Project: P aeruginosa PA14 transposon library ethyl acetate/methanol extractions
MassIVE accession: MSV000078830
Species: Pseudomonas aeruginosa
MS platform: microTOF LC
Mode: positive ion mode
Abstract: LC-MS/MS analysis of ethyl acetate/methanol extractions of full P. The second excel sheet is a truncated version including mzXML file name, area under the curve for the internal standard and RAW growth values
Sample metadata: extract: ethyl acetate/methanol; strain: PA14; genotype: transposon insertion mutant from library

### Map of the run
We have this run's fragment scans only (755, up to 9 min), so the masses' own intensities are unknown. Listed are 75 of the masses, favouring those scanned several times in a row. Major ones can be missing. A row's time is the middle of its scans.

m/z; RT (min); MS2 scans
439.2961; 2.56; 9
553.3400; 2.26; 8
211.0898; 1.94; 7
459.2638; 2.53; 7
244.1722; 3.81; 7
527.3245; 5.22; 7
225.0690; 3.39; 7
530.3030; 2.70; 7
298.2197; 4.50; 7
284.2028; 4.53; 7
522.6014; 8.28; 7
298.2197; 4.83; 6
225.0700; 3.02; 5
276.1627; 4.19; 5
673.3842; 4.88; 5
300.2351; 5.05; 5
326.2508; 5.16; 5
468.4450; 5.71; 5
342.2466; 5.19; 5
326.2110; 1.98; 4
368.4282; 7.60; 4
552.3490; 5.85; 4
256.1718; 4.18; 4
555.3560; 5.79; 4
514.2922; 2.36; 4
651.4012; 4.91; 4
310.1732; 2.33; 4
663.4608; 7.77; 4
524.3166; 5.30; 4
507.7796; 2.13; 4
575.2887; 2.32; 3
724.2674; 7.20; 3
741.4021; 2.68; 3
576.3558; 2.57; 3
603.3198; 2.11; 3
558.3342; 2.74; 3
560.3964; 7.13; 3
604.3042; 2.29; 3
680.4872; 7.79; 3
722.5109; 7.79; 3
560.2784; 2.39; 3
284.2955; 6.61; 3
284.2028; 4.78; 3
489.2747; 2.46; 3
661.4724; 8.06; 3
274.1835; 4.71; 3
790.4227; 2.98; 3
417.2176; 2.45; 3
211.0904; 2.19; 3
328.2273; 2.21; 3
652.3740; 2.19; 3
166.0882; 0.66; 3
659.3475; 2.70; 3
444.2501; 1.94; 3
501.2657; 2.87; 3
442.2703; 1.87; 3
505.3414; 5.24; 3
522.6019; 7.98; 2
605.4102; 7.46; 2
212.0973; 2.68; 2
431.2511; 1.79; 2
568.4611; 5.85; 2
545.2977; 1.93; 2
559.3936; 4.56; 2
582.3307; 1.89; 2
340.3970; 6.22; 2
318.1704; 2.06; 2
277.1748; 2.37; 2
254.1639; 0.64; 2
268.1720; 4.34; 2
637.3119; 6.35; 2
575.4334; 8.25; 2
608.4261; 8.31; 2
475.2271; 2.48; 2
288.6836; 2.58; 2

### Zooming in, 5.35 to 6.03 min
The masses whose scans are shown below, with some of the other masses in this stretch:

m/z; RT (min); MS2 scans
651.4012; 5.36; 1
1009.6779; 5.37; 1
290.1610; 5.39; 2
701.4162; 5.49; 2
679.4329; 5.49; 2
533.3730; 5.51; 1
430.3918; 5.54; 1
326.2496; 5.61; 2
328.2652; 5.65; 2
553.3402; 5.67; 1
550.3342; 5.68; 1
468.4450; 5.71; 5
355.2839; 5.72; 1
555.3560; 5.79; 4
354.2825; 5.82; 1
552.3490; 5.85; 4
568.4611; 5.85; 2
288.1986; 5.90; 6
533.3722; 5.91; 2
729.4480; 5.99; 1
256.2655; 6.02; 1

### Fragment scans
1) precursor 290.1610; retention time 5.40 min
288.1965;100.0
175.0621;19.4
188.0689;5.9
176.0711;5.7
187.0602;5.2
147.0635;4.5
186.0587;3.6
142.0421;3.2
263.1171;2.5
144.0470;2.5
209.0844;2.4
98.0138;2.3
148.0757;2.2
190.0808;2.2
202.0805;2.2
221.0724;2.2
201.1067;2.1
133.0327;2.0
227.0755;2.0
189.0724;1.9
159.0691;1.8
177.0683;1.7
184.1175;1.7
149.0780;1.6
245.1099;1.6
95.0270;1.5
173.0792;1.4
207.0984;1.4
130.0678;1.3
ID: Assigned ions: 187.0602 C9H7N4O+, 176.0711 C10H10NO2+, 175.0621 C8H7N4O+. Best ion formula, uncertain: C14H20N5O2+. Some main peaks are unassigned, so the spectrum may be mixed.

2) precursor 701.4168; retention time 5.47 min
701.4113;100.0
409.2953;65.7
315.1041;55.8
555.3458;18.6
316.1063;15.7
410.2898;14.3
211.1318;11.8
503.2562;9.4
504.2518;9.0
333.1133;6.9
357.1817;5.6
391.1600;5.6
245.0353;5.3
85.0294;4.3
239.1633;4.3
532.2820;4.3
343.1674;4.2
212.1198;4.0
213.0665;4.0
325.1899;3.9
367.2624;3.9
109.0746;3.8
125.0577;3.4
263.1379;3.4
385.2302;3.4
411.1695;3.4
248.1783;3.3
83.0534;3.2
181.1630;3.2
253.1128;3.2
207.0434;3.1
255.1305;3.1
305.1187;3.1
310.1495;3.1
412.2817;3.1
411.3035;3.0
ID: Tentatively CCCCCCCCCC(CC(=O)O)OC(=O)CC(CCCCCCC)OC1OC(C)C(O)C(O)C1OC1OC(C)C(O)C(O)C1O or a related isomer (C34H62O13, [M+Na]+).
Structure candidates for C34H62O13 [M+Na]+, most likely first:
CCCCCCCCCC(CC(=O)O)OC(=O)CC(CCCCCCC)OC1OC(C)C(O)C(O)C1OC1OC(C)C(O)C(O)C1O: 0.38
none of these: 0.62

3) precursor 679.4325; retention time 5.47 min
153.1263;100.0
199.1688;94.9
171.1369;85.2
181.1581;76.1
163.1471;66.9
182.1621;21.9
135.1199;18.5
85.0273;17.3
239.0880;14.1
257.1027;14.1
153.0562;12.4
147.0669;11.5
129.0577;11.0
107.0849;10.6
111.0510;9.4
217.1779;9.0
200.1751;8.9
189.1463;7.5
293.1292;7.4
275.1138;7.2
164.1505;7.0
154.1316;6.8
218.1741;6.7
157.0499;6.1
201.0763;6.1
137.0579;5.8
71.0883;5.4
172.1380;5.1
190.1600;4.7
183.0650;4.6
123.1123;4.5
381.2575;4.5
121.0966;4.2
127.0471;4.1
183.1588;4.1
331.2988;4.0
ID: Elutes with scan 2, and the two masses fit one molecule, C34H62O13, as [M+Na]+ there and [M+H]+ here. Going by this scan only: Assigned ions: 199.1688 C12H23O2+, 153.1263 C10H17O+. Tentatively CCCCCCCCCC(CC(=O)OC(CCCCCCC)CC(=O)O)OC1OC(C)C(O)C(O)C1OC1OC(C)C(O)C(O)C1O or a related isomer (C34H62O13, [M+H]+). Class: Fatty Acyls.
Structure candidates for C34H62O13 [M+H]+, most likely first:
CCCCCCCCCC(CC(=O)OC(CCCCCCC)CC(=O)O)OC1OC(C)C(O)C(O)C1OC1OC(C)C(O)C(O)C1O: 0.18
CCCCCCCCCC(CC(=O)O)OC(=O)CC(CCCCCCC)OC1OC(C)C(O)C(O)C1OC1OC(C)C(O)C(O)C1O: 0.14
none of these: 0.68

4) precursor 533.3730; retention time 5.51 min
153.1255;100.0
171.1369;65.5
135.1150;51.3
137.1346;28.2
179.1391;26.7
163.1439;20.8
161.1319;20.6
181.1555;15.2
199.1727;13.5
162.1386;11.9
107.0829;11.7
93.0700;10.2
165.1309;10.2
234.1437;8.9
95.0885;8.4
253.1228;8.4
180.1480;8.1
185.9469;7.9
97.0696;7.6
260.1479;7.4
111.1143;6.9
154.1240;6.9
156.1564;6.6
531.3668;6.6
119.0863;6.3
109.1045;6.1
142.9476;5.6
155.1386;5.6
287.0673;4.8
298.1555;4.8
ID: Best ion formula, uncertain: C28H53O9+. A better scan would help confirm this.
Structure candidates for C28H52O9 [M+H]+, most likely first:
CCCCCCCCCC(CC(=O)O)OC(=O)CC(CCCCCCC)OC1OC(C)C(O)C(O)C1O: 0.28
CCCCCCCCCC(CC(=O)OC(CCCCCCC)CC(=O)O)OC1OC(C)C(O)C(O)C1O: 0.20
none of these: 0.52

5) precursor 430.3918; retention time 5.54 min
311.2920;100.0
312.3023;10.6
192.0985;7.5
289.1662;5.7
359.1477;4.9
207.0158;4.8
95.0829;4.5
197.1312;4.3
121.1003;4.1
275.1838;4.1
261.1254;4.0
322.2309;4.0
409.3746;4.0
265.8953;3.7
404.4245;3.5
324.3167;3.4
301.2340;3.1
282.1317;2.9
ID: Tentatively bis(2-hydroxyethyl)-methyl-(2-octadecanoyloxyethyl)azanium, CCCCCCCCCCCCCCCCCC(=O)OCC[N+](C)(CCO)CCO or a related isomer (C25H52NO4, [M]+). A better scan would help confirm this.

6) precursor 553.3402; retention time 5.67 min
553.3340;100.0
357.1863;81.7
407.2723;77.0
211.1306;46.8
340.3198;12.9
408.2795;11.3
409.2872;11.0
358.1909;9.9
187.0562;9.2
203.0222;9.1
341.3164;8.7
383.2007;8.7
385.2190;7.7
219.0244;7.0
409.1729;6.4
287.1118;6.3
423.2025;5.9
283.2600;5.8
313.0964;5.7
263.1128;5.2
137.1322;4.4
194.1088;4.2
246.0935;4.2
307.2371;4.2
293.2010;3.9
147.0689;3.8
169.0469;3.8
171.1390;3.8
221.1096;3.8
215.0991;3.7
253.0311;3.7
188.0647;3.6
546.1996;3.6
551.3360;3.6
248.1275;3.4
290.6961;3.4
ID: Best ion formula, uncertain: C28H50NaO9+. A better scan would help confirm this.

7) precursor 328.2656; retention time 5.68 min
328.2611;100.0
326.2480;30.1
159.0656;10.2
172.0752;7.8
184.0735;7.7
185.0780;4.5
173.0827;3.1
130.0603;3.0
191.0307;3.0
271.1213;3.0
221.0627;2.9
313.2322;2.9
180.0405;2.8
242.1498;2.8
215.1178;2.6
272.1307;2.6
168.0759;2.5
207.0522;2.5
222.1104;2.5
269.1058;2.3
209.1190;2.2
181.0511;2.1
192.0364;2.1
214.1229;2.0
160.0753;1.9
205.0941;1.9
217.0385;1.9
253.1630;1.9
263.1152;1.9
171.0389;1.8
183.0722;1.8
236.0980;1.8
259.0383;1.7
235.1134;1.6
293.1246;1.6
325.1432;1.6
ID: Best ion formula, uncertain: C22H34NO+. A better scan would help confirm this.

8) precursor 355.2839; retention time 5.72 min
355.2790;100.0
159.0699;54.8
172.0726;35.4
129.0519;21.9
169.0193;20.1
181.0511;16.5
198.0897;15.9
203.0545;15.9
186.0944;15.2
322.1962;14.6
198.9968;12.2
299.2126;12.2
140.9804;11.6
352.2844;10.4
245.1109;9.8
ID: Best ion formula, uncertain: C24H36NO+. The selected precursor is its M+1 isotope peak.

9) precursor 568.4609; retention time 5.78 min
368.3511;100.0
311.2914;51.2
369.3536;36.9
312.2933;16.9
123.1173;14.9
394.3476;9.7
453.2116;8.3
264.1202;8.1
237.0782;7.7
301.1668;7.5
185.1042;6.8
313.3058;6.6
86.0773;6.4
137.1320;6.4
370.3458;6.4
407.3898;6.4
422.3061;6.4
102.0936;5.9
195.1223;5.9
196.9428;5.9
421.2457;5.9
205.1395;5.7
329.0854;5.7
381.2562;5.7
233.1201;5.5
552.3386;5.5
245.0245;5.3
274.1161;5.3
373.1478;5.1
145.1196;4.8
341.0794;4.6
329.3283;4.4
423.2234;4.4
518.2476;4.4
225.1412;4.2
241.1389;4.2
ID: Likely formula C33H61NO6 ([M+H]+, ion C33H62NO6+). A better scan would help confirm this.
Structure candidates for C33H61NO6 [M+H]+, most likely first:
CCCCCCCCCCCCCCCCCC(=O)OCCN1C(C)(C)CC(OC(=O)CCC(=O)O)CC1(C)C (in silico): 0.16
none of these: 0.84

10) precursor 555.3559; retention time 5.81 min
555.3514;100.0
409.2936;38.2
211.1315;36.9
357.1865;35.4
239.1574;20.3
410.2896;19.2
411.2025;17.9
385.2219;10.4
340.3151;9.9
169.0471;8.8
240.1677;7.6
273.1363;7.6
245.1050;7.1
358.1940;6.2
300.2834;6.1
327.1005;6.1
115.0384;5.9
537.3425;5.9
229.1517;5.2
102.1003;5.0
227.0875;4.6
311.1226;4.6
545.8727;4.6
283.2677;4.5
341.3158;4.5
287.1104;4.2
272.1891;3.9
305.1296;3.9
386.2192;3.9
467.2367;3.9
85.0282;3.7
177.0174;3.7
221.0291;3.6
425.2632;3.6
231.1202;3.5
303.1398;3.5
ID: Likely formula C28H52O9 ([M+Na]+, ion C28H52NaO9+). A better scan would help confirm this.
Structure candidates for C28H52O9 [M+Na]+, most likely first:
CCCCCCCCCC(CC(=O)O)OC(=O)CC(CCCCCCC)OC1OC(C)C(O)C(O)C1O: 0.34
CCCCCCCCCC(CC(=O)OC(CCCCCCC)CC(=O)O)OC1OC(C)C(O)C(O)C1O: 0.11
none of these: 0.55

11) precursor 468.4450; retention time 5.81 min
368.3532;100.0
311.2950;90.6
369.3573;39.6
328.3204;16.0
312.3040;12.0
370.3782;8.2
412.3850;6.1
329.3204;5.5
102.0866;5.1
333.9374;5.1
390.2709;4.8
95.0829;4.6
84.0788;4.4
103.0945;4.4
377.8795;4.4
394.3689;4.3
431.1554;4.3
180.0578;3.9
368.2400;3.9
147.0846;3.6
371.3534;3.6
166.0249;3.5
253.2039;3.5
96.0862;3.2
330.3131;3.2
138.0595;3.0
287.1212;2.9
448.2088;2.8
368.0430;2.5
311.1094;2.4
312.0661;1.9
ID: Tentatively CCCCCCCCCCCCCCCCCC(=O)OCCN1C(C)(C)CC(O)CC1(C)C or a related isomer (C29H57NO3, [M+H]+). A better scan would help confirm this.

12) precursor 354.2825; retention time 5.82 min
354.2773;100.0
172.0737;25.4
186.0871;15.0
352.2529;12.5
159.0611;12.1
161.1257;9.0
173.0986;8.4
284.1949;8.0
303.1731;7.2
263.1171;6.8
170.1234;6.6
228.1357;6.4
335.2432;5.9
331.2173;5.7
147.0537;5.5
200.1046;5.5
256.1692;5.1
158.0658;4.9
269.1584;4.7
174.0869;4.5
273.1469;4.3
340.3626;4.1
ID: Best ion formula, uncertain: C24H36NO+. A better scan would help confirm this.

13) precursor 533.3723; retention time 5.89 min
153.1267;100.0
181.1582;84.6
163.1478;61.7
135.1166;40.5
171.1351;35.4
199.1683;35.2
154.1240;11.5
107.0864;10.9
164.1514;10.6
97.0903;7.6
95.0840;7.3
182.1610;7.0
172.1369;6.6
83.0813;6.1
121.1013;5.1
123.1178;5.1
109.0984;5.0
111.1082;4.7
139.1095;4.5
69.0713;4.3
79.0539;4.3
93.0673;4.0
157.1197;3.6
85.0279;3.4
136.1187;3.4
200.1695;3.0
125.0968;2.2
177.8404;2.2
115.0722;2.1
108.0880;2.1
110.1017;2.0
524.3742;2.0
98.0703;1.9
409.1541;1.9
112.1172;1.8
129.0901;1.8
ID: Fragment formulas: 181.1582 C12H21O+, 153.1267 C10H17O+. Likely formula C28H52O9 ([M+H]+, ion C28H53O9+). Class: Fatty Acyls.

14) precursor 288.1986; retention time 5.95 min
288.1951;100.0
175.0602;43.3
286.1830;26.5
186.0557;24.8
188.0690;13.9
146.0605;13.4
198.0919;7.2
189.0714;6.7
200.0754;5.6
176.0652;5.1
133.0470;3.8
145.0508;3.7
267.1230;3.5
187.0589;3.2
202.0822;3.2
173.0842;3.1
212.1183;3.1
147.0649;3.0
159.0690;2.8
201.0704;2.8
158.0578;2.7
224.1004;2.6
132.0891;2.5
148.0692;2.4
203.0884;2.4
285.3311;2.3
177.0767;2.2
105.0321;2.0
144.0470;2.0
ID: Assigned product ions: 188.0690 C11H10NO2+, 146.0605 C9H8NO+. Ion formula C18H26NO2+; adduct and structure open.

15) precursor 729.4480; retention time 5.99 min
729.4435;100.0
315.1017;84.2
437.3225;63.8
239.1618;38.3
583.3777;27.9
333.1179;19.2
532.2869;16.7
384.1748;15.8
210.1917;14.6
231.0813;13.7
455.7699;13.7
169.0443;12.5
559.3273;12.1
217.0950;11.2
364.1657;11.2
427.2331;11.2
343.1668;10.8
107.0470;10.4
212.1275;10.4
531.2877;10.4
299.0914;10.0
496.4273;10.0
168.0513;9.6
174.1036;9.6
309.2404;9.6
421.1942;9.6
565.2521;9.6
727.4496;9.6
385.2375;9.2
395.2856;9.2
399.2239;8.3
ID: Best ion formula, uncertain: C36H66NaO13+. A better scan would help confirm this.
Structure candidates for C36H66O13 [M+Na]+, most likely first:
CCCCCCCCCC(CC(=O)O)OC(=O)CC(CCCCCCCCC)OC1OC(C)C(O)C(O)C1OC1OC(C)C(O)C(O)C1O: 0.30
none of these: 0.70

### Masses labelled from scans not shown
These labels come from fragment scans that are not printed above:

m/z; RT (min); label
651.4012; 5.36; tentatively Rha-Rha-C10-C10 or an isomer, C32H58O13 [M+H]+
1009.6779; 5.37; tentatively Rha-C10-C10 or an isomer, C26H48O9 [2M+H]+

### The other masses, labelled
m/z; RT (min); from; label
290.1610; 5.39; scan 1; tentatively C14H20N5O2+ (the spectrum may be mixed)
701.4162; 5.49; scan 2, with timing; tentatively CCCCCCCCCC(CC(=O)O)OC(=O)CC(CCCCCCC)OC1OC(C)C(O)C(O)C1OC1OC(C)C(O)C(O)C1O or an isomer, C34H62O13 [M+Na]+, though it may just be [M+Na]+ of the molecule that gives 679.4329 (C34H62O13)
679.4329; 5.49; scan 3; tentatively CCCCCCCCCC(CC(=O)OC(CCCCCCC)CC(=O)O)OC1OC(C)C(O)C(O)C1OC1OC(C)C(O)C(O)C1O or an isomer, C34H62O13 [M+H]+
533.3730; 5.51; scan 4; tentatively C28H53O9+
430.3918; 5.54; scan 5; tentatively bis(2-hydroxyethyl)-methyl-(2-octadecanoyloxyethyl)azanium or an isomer, C25H52NO4 [M]+, usually a lab contaminant
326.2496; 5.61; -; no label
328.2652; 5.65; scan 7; tentatively C22H34NO+
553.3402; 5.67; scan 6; tentatively C28H50NaO9+
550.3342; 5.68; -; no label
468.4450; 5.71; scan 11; tentatively CCCCCCCCCCCCCCCCCC(=O)OCCN1C(C)(C)CC(O)CC1(C)C or an isomer, C29H57NO3 [M+H]+, usually a lab contaminant
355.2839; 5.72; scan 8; perhaps an isotope peak of C24H36NO+
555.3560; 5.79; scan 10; probably C28H52O9 [M+Na]+
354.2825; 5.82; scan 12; tentatively C24H36NO+
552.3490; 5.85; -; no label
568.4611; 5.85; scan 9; probably C33H61NO6 [M+H]+
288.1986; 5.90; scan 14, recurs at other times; probably C18H26NO2+ (perhaps background, or a peak's tail)
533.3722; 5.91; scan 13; probably C28H52O9 [M+H]+
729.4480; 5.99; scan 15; tentatively C36H66NaO13+
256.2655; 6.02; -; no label